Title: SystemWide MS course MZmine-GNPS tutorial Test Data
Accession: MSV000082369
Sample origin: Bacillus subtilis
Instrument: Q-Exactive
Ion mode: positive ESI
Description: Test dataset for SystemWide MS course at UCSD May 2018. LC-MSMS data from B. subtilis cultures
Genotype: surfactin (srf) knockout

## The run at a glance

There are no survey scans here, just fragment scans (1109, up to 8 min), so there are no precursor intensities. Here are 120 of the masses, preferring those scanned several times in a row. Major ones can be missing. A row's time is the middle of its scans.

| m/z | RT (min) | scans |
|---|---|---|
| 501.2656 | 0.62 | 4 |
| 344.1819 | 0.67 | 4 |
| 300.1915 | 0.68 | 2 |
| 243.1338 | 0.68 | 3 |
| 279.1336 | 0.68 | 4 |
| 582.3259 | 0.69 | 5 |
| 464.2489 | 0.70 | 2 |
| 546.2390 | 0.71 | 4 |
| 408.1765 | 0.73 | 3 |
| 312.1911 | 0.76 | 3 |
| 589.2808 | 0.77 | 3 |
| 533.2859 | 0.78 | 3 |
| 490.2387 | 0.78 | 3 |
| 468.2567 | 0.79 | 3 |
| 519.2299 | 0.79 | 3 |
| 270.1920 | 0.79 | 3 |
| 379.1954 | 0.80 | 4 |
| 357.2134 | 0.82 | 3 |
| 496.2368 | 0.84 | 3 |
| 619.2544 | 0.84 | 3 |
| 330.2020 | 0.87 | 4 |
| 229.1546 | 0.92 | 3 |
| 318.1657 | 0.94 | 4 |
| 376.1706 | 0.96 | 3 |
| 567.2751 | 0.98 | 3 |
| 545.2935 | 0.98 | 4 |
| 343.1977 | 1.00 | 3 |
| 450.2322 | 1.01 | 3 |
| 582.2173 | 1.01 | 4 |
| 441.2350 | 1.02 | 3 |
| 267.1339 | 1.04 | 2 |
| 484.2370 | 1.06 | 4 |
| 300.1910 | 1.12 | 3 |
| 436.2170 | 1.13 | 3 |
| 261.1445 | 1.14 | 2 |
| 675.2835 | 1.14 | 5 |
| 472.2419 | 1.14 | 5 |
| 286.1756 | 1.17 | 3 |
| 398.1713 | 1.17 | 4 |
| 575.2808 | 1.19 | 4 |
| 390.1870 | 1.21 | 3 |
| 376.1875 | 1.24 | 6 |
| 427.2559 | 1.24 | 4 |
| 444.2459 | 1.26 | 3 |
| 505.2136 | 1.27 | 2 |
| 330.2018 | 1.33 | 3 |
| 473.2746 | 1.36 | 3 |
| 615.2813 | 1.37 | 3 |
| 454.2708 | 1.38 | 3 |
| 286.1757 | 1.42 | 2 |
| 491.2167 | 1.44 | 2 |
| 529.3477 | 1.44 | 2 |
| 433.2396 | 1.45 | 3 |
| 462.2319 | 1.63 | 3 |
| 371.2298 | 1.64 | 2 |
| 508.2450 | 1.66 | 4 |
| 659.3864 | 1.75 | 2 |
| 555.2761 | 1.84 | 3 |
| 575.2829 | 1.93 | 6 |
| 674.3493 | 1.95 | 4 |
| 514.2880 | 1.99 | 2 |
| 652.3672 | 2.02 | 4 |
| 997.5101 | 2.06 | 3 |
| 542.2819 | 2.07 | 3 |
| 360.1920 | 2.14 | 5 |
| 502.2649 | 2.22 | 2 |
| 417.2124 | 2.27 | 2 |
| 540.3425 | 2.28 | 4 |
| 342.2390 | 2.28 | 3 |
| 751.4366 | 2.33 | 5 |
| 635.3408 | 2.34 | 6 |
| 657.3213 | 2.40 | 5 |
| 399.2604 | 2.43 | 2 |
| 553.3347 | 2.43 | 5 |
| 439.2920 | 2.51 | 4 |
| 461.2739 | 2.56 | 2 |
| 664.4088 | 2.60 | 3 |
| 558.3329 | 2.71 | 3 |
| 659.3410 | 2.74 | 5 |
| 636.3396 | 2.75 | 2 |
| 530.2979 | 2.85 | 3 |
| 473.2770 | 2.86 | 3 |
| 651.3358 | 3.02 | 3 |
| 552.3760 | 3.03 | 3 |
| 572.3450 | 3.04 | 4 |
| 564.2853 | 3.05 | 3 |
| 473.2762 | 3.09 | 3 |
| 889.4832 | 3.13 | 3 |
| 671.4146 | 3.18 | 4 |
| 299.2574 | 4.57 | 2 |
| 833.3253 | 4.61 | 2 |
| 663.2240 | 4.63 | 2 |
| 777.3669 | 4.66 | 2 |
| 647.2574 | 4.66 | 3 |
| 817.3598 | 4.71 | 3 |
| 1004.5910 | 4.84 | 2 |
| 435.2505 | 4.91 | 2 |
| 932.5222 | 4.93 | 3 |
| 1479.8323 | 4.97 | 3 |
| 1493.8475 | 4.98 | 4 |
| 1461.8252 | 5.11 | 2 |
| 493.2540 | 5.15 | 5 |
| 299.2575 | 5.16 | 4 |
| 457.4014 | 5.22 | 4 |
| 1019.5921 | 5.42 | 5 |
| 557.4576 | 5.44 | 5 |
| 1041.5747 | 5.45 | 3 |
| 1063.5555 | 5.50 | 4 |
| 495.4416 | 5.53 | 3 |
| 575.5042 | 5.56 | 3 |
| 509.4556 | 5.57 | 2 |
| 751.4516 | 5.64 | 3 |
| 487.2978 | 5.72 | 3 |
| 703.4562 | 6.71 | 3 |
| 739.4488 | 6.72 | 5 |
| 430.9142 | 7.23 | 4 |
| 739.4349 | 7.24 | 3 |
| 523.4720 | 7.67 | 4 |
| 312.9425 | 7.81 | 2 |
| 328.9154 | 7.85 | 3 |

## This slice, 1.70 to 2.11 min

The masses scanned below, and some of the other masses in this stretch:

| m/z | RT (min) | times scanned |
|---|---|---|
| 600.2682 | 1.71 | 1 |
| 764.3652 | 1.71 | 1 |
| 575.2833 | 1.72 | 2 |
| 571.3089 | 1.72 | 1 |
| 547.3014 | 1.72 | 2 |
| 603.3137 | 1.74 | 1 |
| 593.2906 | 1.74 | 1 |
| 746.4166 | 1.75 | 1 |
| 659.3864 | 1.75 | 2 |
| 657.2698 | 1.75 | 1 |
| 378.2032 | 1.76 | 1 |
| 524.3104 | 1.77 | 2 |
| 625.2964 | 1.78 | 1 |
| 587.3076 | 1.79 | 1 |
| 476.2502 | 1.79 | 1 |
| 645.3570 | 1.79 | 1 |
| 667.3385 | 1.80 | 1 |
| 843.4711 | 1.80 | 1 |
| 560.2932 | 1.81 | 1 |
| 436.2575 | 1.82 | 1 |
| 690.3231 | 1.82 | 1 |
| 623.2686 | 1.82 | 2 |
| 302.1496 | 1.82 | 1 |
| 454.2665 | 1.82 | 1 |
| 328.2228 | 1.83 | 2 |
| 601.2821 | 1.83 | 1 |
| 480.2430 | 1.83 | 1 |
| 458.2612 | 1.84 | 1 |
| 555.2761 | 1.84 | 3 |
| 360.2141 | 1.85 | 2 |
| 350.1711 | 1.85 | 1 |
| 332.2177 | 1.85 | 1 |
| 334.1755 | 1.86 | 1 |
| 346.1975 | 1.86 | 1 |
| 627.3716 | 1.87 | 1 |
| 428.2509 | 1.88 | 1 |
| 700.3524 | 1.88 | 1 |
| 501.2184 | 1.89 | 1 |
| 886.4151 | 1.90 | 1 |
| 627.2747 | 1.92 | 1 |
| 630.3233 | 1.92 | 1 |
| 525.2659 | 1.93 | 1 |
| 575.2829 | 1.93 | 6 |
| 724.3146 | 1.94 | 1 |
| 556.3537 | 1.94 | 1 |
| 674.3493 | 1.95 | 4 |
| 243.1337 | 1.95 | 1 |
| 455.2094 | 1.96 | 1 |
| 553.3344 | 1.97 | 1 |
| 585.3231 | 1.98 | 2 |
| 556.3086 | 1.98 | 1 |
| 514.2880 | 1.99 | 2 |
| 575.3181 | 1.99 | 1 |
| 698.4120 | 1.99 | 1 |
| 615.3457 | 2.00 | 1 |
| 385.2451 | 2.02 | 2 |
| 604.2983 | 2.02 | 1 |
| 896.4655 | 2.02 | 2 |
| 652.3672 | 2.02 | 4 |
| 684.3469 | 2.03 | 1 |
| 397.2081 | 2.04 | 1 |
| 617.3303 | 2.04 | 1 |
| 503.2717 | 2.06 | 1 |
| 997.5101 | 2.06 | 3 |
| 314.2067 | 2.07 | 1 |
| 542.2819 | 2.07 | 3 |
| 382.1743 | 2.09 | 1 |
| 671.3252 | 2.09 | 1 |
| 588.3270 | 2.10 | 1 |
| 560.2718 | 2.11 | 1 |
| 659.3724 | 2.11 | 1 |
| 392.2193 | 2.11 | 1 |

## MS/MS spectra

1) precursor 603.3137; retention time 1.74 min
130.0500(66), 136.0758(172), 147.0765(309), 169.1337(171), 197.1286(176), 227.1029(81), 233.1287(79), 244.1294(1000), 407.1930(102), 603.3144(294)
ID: Peaks explained: 244.1294 C10H18N3O4+, 197.1286 C10H17N2O2+, 147.0765 C5H11N2O3+, 136.0758 C8H10NO+. [M+H]+ of C29H42N6O8; probably CC(C)C(N)C(=O)N1CCCC1C(=O)NC(Cc1ccc(O)cc1)C(=O)N1CCCC1C(=O)NC(CCC(N)=O)C(=O)O or a near isomer.

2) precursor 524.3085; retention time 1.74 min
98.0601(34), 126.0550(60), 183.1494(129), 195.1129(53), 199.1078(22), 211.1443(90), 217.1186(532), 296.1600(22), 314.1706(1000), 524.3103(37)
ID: Peaks explained: 314.1706 C14H24N3O5+, 217.1186 C9H17N2O4+. C25H42N5O7+; most likely C25H41N5O7 as [M+H]+. No structure assigned.
Structure candidates for C25H41N5O7 [M+H]+, most likely first: 0.16 CCC(C)C(NC(=O)C1CCCN1)C(=O)N1CCCC1C(=O)N1CCCC1C(=O)NC(C(=O)O)C(C)O (in silico); 0.08 CC(C)CC(NC(=O)C1CCCN1)C(=O)N1CCCC1C(=O)N1CCCC1C(=O)NC(C(=O)O)C(C)O (in silico); 0.76 something else

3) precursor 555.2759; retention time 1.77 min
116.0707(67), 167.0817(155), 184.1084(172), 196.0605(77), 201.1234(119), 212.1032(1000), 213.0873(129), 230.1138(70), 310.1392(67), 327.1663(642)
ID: Assigned product ions: 213.0873 C9H13N2O4+, 212.1032 C9H14N3O3+, 184.1084 C8H14N3O2+, 167.0817 C8H11N2O2+. C24H39N6O9+; most likely C24H38N6O9 as [M+H]+. No structure assigned.
Structure candidates for C24H38N6O9 [M+H]+, most likely first: 0.07 CCC(C)C(NC(=O)C(N)CC(=O)O)C(=O)N1CCCC1C(=O)NC(CC(N)=O)C(=O)N1CCCC1C(=O)O (in silico); 0.03 CC(C)CC(NC(=O)C(N)CC(=O)O)C(=O)N1CCCC1C(=O)NC(CC(N)=O)C(=O)N1CCCC1C(=O)O (in silico); 0.90 something else

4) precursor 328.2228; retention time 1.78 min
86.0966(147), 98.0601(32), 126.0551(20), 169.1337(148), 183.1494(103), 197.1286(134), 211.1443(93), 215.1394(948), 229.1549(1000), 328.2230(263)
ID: Assigned product ions: 229.1549 C11H21N2O3+, 215.1394 C10H19N2O3+, 197.1286 C10H17N2O2+, 183.1494 C10H19N2O+, 169.1337 C9H17N2O+, 86.0966 C5H12N+. C16H30N3O4+; most likely C16H29N3O4 as [M+H]+. No structure assigned.
Structure candidates for C16H29N3O4 [M+H]+, most likely first: 0.28 Ile-Pro-Val, CCC(C)C(N)C(=O)N1CCCC1C(=O)NC(C(=O)O)C(C)C; 0.14 Leu-Pro-Val, CC(C)CC(N)C(=O)N1CCCC1C(=O)NC(C(=O)O)C(C)C; 0.08 Diprotin B, CC(C)CC(NC(=O)C1CCCN1C(=O)C(N)C(C)C)C(=O)O; 0.06 CCC(C)C(NC(=O)C1CCCN1C(=O)C(N)C(C)C)C(=O)O; 0.44 something else

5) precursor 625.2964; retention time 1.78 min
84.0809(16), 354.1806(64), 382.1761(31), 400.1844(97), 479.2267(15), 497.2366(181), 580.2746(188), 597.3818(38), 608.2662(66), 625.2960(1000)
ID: Elutes with scan 1, and the two masses fit one molecule, C29H42N6O8, as [M+H]+ there and [M+Na]+ here. Losses from the precursor: CH3NO to 580.2746. Fragment formulas: 608.2662 C29H39N5NaO8+, 580.2746 C28H39N5NaO7+, 84.0809 C5H10N+. [M+Na]+ of C29H42N6O8; a weak lead is CC(C)C(N)C(=O)N1CCCC1C(=O)NC(Cc1ccc(O)cc1)C(=O)N1CCCC1C(=O)NC(CCC(N)=O)C(=O)O or something close to it.

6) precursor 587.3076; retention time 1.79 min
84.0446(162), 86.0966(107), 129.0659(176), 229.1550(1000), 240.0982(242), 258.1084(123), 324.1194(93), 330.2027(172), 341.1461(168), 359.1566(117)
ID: Fragments: 330.2027 C15H28N3O5+, 258.1084 C10H16N3O5+, 240.0982 C10H14N3O4+, 229.1550 C11H21N2O3+, 129.0659 C5H9N2O2+, 84.0446 C4H6NO+. C25H43N6O10+; most likely C25H42N6O10 as [M+H]+. No structure assigned.

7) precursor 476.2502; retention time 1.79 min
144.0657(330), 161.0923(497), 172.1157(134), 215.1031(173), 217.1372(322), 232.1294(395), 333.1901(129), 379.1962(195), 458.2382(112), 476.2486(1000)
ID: Losses from the precursor: H2O to 458.2382. Best ion formula, uncertain: C21H35N5NaO6+. This ion alone may not settle the call.

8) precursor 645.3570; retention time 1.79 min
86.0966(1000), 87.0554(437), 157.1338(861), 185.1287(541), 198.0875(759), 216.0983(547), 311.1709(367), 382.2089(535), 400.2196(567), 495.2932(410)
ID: Assigned product ions: 157.1338 C8H17N2O+, 86.0966 C5H12N+. C27H49N8O10+; most likely C27H48N8O10 as [M+H]+. No structure assigned.

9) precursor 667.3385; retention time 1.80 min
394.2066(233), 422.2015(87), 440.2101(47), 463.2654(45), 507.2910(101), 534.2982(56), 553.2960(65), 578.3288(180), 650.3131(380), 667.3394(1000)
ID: Elutes with scan 8, and the two masses fit one molecule, C27H48N8O10, as [M+H]+ there and [M+Na]+ here. So this ion is probably C27H48N8NaO10+.

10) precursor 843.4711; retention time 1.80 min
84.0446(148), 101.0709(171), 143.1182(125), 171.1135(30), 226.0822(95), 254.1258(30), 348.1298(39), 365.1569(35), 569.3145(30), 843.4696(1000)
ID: By mass alone: 143.1182 C7H15N2O+, 101.0709 C4H9N2O+, 84.0446 C4H6NO+. Commonly read as 84.0446 (glutamate or glutamine fragment), though other structures fit. No formula scored well. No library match.

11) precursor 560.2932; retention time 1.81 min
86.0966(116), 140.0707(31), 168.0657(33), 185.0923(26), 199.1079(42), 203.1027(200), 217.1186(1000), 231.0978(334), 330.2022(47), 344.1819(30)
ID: Fragments: 231.0978 C9H15N2O5+, 217.1186 C9H17N2O4+. C24H42N5O10+; most likely C24H41N5O10 as [M+H]+. No structure assigned. Class: Polypeptides.
Structure candidates for C24H41N5O10 [M+H]+, most likely first: 0.12 CCC(C)C(NC(=O)C(CCC(=O)O)NC(=O)C(N)C(C)O)C(=O)N1CCCC1C(=O)NC(C(=O)O)C(C)O (in silico); 0.07 CC(C)CC(NC(=O)C(CCC(=O)O)NC(=O)C(N)C(C)O)C(=O)N1CCCC1C(=O)NC(C(=O)O)C(C)O (in silico); 0.81 something else

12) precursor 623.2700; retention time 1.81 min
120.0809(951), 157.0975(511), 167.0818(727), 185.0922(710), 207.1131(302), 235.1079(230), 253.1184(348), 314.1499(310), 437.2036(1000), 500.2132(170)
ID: Assigned product ions: 185.0922 C8H13N2O3+, 167.0818 C8H11N2O2+, 157.0975 C7H13N2O2+, 120.0809 C8H10N+. C27H39N6O11+; most likely C27H38N6O11 as [M+H]+. No structure assigned.

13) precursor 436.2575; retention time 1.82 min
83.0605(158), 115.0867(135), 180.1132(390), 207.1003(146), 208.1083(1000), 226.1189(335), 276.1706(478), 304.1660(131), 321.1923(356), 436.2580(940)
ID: By mass alone: 115.0867 C5H11N2O+, 83.0605 C4H7N2+. Tentative formulas, best first: C24H35N3NaO3+ 0.12. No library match.

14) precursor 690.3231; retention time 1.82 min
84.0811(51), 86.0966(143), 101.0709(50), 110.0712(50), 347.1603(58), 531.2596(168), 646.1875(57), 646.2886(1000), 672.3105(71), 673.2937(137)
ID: C30H49KN7O9+; most likely C30H49N7O9 as [M+K]+. No structure assigned. Class: Polypeptides. This ion alone may not settle the call.

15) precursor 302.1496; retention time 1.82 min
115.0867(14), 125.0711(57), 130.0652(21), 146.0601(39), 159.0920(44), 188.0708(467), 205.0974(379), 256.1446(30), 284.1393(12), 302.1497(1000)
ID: Fragment formulas: 205.0974 C11H13N2O2+, 188.0708 C11H10NO2+. [M+H]+ of C16H19N3O3; a weak lead is prolyltryptophan, O=C(O)C(Cc1c[nH]c2ccccc12)NC(=O)C1CCCN1 or something close to it.

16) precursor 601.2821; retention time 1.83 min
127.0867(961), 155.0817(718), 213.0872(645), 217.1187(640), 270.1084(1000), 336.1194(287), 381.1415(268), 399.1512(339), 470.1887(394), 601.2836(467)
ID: By mass alone: 155.0817 C7H11N2O2+. No formula scored well. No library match.

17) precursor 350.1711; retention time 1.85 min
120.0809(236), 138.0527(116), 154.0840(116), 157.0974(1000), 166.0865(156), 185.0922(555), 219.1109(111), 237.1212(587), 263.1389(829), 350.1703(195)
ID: By mass alone: 157.0974 C7H13N2O2+, 120.0809 C8H10N+. Commonly read as 120.0809 (phenylalanine immonium), though other structures fit. No formula scored well. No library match.

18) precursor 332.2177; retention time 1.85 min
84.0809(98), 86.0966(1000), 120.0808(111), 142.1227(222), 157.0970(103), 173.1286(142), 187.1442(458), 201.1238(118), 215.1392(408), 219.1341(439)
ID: Fragments: 219.1341 C9H19N2O4+, 215.1392 C10H19N2O3+, 187.1442 C9H19N2O2+, 173.1286 C8H17N2O2+, 142.1227 C8H16NO+, 86.0966 C5H12N+. [M+H]+ of C15H29N3O5; a weak lead is Ile-Thr-Val, CCC(C)C(N)C(=O)NC(C(=O)NC(C(=O)O)C(C)C)C(C)O or something close to it.
Structure candidates for C15H29N3O5 [M+H]+, most likely first: 0.41 Ile-Thr-Val, CCC(C)C(N)C(=O)NC(C(=O)NC(C(=O)O)C(C)C)C(C)O; 0.07 Leu-Thr-Val, CC(C)CC(N)C(=O)NC(C(=O)NC(C(=O)O)C(C)C)C(C)O; 0.52 something else

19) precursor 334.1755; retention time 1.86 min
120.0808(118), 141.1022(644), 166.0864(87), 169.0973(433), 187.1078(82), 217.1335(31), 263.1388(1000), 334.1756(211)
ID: Fragment formulas: 263.1388 C14H19N2O3+, 169.0973 C8H13N2O2+, 141.1022 C7H13N2O+, 120.0808 C8H10N+. [M+H]+ of C17H23N3O4; probably Ala-Pro-Phe, CC(N)C(=O)N1CCCC1C(=O)NC(Cc1ccccc1)C(=O)O or a near isomer.

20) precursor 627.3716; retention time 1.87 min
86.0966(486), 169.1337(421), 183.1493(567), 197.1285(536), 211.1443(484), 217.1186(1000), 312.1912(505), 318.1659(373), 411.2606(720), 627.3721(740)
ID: Assigned ions: 312.1912 C15H26N3O4+, 211.1443 C11H19N2O2+, 197.1285 C10H17N2O2+, 183.1493 C10H19N2O+, 169.1337 C9H17N2O+, 86.0966 C5H12N+. [M+H]+ of C29H50N6O9; a weak lead is CCC(C)C(NC(=O)C1CCCN1C(=O)C(N)C(C)C)C(=O)NC(C(=O)N1CCCC1C(=O)NC(C(=O)O)C(C)O)C(C)O or something close to it.
Structure candidates for C29H50N6O9 [M+H]+, most likely first: 0.26 CCC(C)C(NC(=O)C1CCCN1C(=O)C(N)C(C)C)C(=O)NC(C(=O)N1CCCC1C(=O)NC(C(=O)O)C(C)O)C(C)O; 0.06 CC(C)CC(NC(=O)C1CCCN1C(=O)C(N)C(C)C)C(=O)NC(C(=O)N1CCCC1C(=O)NC(C(=O)O)C(C)O)C(C)O (in silico); 0.68 something else

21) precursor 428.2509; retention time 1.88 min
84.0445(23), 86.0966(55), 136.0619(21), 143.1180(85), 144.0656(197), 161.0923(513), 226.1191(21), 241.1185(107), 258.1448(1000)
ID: Best ion formula, uncertain: C19H34N5O6+. The call may need more than this one scan.

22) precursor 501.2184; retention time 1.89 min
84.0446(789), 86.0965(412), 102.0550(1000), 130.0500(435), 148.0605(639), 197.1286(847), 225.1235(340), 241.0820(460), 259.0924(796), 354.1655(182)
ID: C21H33N4O10+; most likely C21H32N4O10 as [M+H]+. No structure assigned.
Structure candidates for C21H32N4O10 [M+H]+, most likely first: 0.13 CC(C)CC(NC(=O)C1CCC(=O)N1)C(=O)NC(CCC(=O)O)C(=O)NC(CCC(=O)O)C(=O)O (in silico); 0.05 CCC(C)C(NC(=O)C1CCC(=O)N1)C(=O)NC(CCC(=O)O)C(=O)NC(CCC(=O)O)C(=O)O (in silico); 0.82 something else

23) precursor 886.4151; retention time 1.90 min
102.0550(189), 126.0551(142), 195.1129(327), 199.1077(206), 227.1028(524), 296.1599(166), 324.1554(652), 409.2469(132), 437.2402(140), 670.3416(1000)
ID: By mass alone: 102.0550 C4H8NO2+. No formula scored well. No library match.

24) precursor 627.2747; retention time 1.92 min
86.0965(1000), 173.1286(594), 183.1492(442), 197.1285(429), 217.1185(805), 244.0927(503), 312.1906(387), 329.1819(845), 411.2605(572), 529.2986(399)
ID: Losses from the precursor: H3PO4 to 529.2986. By mass alone: 86.0965 C5H12N+. Commonly read as 86.0965 (leucine or isoleucine immonium), though other structures fit. No formula scored well. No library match.

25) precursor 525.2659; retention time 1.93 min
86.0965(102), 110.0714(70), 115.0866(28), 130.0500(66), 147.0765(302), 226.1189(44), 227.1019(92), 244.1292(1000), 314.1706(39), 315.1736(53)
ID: Assigned product ions: 244.1292 C10H18N3O4+, 147.0765 C5H11N2O3+, 86.0965 C5H12N+. C23H37N6O8+; most likely C23H36N6O8 as [M+H]+. No structure assigned.
Structure candidates for C23H36N6O8 [M+H]+, most likely first: 0.06 CC(C)CC(NC(=O)CNC(=O)C1CCC(=O)N1)C(=O)N1CCCC1C(=O)NC(CCC(N)=O)C(=O)O (in silico); 0.04 CCC(C)C(NC(=O)CNC(=O)C1CCC(=O)N1)C(=O)N1CCCC1C(=O)NC(CCC(N)=O)C(=O)O (in silico); 0.90 something else

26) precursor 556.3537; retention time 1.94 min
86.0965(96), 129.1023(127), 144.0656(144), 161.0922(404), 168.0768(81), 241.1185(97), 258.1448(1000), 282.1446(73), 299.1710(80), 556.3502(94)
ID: By mass alone: 168.0768 C7H10N3O2+, 161.0922 C6H13N2O3+, 144.0656 C6H10NO3+, 86.0965 C5H12N+. No formula scored well. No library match.

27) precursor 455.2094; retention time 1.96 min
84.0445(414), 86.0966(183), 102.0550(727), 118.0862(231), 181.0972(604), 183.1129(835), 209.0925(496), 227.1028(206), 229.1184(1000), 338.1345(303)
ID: By mass alone: 118.0862 C5H12NO2+, 102.0550 C4H8NO2+, 86.0966 C5H12N+, 84.0445 C4H6NO+. Commonly read as 86.0966 (leucine or isoleucine immonium), 84.0445 (glutamate or glutamine fragment), though other structures fit. No formula scored well. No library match.

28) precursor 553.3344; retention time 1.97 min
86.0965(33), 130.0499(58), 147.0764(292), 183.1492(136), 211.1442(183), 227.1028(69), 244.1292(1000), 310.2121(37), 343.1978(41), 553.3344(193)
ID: Assigned ions: 244.1292 C10H18N3O4+, 211.1442 C11H19N2O2+, 183.1492 C10H19N2O+, 147.0764 C5H11N2O3+. [M+H]+ of C26H44N6O7; a weak lead is CC(C)CC(N)C(=O)N1CCCC1C(=O)NC(C(=O)N1CCCC1C(=O)NC(CCC(N)=O)C(=O)O)C(C)C or something close to it.

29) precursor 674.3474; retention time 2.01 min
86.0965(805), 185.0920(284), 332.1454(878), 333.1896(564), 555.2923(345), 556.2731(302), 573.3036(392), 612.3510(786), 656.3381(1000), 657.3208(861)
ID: Losses from the precursor: NH3 to 657.3208, H2O to 656.3381. C30H49N7NaO9+; most likely C30H49N7O9 as [M+Na]+. No structure assigned. This ion alone may not settle the call.

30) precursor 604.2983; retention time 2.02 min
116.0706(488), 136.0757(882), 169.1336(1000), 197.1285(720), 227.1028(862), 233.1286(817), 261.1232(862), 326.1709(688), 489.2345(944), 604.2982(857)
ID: Assigned product ions: 489.2345 C24H33N4O7+, 261.1232 C14H17N2O3+, 233.1286 C13H17N2O2+, 227.1028 C10H15N2O4+, 169.1336 C9H17N2O+, 136.0757 C8H10NO+. [M+H]+ of C29H41N5O9; probably beta-casochemotide-1, CC(C)C(NC(=O)C1CCCN1C(=O)C(N)Cc1ccc(O)cc1)C(=O)NC(CCC(=O)O)C(=O)N1CCCC1C(=O)O or a near isomer.

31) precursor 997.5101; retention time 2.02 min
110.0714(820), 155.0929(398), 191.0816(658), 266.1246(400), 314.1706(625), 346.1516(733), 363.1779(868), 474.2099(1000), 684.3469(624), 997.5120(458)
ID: Assigned product ions: 314.1706 C14H24N3O5+, 191.0816 C10H11N2O2+, 110.0714 C5H8N3+. Best ion formula, uncertain: C46H69N12O13+.

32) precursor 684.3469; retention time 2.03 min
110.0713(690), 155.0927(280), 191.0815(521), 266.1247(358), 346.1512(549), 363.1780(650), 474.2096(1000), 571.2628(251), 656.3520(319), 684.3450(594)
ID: Losses from the precursor: CO to 656.3520. Fragment formulas: 656.3520 C31H46N9O7+, 571.2628 C26H35N8O7+, 474.2096 C21H28N7O6+, 191.0815 C10H11N2O2+, 155.0927 C6H11N4O+, 110.0713 C5H8N3+. Best ion formula, uncertain: C32H46N9O8+.

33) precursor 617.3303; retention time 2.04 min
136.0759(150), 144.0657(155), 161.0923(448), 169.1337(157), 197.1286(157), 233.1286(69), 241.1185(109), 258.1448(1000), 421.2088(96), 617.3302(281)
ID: By mass alone: 161.0923 C6H13N2O3+, 144.0657 C6H10NO3+, 136.0759 C8H10NO+. Commonly read as 136.0759 (tyrosine immonium), though other structures fit. No formula scored well. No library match.

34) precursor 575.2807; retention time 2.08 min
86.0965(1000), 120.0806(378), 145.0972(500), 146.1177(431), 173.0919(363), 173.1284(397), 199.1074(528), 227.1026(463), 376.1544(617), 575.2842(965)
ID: [M+H]+ of C27H38N6O8; probably NC(=O)CCC(NC(=O)C1CCCN1C(=O)C1CCCN1C(=O)C(N)Cc1ccccc1)C(=O)NC(CO)C(=O)O or a near isomer. Class: Polypeptides. This scan alone may not settle the call.

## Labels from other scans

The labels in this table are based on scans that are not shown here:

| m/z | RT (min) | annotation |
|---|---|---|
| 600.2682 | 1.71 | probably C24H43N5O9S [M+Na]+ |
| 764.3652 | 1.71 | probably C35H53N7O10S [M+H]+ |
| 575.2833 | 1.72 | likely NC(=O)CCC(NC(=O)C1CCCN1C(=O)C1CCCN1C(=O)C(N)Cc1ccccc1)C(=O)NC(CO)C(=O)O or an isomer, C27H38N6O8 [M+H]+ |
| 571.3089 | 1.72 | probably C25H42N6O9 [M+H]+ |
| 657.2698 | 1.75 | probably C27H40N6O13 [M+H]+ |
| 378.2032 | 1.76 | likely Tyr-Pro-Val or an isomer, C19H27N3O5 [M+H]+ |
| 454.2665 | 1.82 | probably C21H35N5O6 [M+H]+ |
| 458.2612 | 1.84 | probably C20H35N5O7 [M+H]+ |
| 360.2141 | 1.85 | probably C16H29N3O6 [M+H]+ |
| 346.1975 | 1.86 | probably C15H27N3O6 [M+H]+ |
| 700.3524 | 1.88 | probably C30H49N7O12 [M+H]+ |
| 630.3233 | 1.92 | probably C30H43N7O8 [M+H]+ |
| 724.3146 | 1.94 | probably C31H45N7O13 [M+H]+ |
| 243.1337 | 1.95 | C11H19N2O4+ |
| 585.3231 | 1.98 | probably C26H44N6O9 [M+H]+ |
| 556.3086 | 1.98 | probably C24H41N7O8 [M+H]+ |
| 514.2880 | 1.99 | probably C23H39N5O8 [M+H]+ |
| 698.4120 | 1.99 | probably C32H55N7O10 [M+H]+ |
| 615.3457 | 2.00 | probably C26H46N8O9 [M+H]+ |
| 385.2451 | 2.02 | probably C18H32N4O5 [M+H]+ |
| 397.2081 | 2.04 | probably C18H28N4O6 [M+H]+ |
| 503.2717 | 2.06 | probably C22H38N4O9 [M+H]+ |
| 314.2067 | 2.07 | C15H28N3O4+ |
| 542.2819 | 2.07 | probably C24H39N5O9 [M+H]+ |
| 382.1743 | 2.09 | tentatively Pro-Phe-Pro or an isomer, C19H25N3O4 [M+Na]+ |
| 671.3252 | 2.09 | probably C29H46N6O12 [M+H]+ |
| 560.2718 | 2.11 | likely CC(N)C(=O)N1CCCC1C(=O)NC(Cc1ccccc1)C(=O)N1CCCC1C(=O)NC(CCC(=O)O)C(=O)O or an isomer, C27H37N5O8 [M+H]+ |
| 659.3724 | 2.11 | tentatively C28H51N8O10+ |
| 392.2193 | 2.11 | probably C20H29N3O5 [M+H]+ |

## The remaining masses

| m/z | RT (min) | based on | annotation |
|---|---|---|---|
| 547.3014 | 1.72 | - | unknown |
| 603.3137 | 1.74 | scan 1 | likely CC(C)C(N)C(=O)N1CCCC1C(=O)NC(Cc1ccc(O)cc1)C(=O)N1CCCC1C(=O)NC(CCC(N)=O)C(=O)O or an isomer, C29H42N6O8 [M+H]+ |
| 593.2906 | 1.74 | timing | probably [M+Na]+ of the molecule that gives 571.3089 (C25H42N6O9) |
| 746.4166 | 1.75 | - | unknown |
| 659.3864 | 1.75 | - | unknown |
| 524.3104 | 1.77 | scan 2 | probably C25H41N5O7 [M+H]+ |
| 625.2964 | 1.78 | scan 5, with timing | probably [M+Na]+ of the molecule that gives 603.3137 (C29H42N6O8) |
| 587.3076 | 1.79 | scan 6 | probably C25H42N6O10 [M+H]+ |
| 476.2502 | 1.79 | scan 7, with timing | probably [M+Na]+ of the molecule that gives 454.2665 (C21H35N5O6) |
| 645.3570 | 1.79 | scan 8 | probably C27H48N8O10 [M+H]+ |
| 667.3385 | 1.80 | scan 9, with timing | probably [M+Na]+ of the molecule that gives 645.3570 (C27H48N8O10) |
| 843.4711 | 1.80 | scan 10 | unknown |
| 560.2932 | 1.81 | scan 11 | probably C24H41N5O10 [M+H]+ |
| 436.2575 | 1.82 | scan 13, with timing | probably [M+H-H2O]+ of the molecule that gives 454.2665 (C21H35N5O6) |
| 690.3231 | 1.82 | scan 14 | probably C30H49N7O9 [M+K]+ |
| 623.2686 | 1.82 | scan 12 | probably C27H38N6O11 [M+H]+ |
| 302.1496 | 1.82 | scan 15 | tentatively prolyltryptophan or an isomer, C16H19N3O3 [M+H]+ |
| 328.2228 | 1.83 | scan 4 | probably C16H29N3O4 [M+H]+ |
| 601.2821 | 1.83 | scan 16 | unknown |
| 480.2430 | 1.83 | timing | probably [M+Na]+ of the molecule that gives 458.2612 (C20H35N5O7) |
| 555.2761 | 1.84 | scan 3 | probably C24H38N6O9 [M+H]+ |
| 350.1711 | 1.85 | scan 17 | unknown |
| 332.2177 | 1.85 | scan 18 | tentatively Ile-Thr-Val or an isomer, C15H29N3O5 [M+H]+ |
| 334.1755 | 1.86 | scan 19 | likely Ala-Pro-Phe or an isomer, C17H23N3O4 [M+H]+ |
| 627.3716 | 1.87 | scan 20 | tentatively CCC(C)C(NC(=O)C1CCCN1C(=O)C(N)C(C)C)C(=O)NC(C(=O)N1CCCC1C(=O)NC(C(=O)O)C(C)O)C(C)O or an isomer, C29H50N6O9 [M+H]+ |
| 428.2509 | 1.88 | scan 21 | tentatively C19H34N5O6+ |
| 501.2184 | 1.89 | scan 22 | probably C21H32N4O10 [M+H]+ |
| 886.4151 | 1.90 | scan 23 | unknown |
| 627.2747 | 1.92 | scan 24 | unknown |
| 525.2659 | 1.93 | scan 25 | probably C23H36N6O8 [M+H]+ |
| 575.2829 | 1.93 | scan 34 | likely NC(=O)CCC(NC(=O)C1CCCN1C(=O)C1CCCN1C(=O)C(N)Cc1ccccc1)C(=O)NC(CO)C(=O)O or an isomer, C27H38N6O8 [M+H]+ |
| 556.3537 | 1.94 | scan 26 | unknown |
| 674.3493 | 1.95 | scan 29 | probably C30H49N7O9 [M+Na]+ |
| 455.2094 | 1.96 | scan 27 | unknown |
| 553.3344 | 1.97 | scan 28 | tentatively CC(C)CC(N)C(=O)N1CCCC1C(=O)NC(C(=O)N1CCCC1C(=O)NC(CCC(N)=O)C(=O)O)C(C)C or an isomer, C26H44N6O7 [M+H]+ |
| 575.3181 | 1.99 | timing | probably [M+Na]+ of the molecule that gives 553.3344 (C26H44N6O7) |
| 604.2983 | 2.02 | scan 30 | likely beta-casochemotide-1 or an isomer, C29H41N5O9 [M+H]+ |
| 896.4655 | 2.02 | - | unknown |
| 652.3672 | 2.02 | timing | probably [M+H]+ of the molecule that gives 674.3493 (C30H49N7O9) |
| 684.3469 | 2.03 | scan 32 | tentatively C32H46N9O8+ |
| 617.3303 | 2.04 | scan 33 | unknown |
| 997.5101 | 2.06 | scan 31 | tentatively C46H69N12O13+ |
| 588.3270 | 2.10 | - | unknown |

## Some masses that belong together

- At 1.72 min, 2 masses probably come from one molecule, C25H42N6O9: 571.3089 [M+H]+ and 593.2906 [M+Na]+.
- At 1.74 min, 2 masses probably come from one molecule, likely CC(C)C(N)C(=O)N1CCCC1C(=O)NC(Cc1ccc(O)cc1)C(=O)N1CCCC1C(=O)NC(CCC(N)=O)C(=O)O or an isomer (C29H42N6O8): 603.3137 [M+H]+ and 625.2964 [M+Na]+.
- At 1.79 min, 2 masses probably come from one molecule, C27H48N8O10: 645.3570 [M+H]+ and 667.3385 [M+Na]+.
- At 1.82 min, 3 masses probably come from one molecule, C21H35N5O6: 454.2665 [M+H]+, 476.2502 [M+Na]+ and 436.2575 [M+H-H2O]+.
- At 1.84 min, 2 masses probably come from one molecule, C20H35N5O7: 458.2612 [M+H]+ and 480.2430 [M+Na]+.
- At 1.95 min, 2 masses probably come from one molecule, C30H49N7O9: 674.3493 [M+Na]+ and 652.3672 [M+H]+.
- At 1.97 min, 2 masses probably come from one molecule, tentatively CC(C)CC(N)C(=O)N1CCCC1C(=O)NC(C(=O)N1CCCC1C(=O)NC(CCC(N)=O)C(=O)O)C(C)C or an isomer (C26H44N6O7): 553.3344 [M+H]+ and 575.3181 [M+Na]+.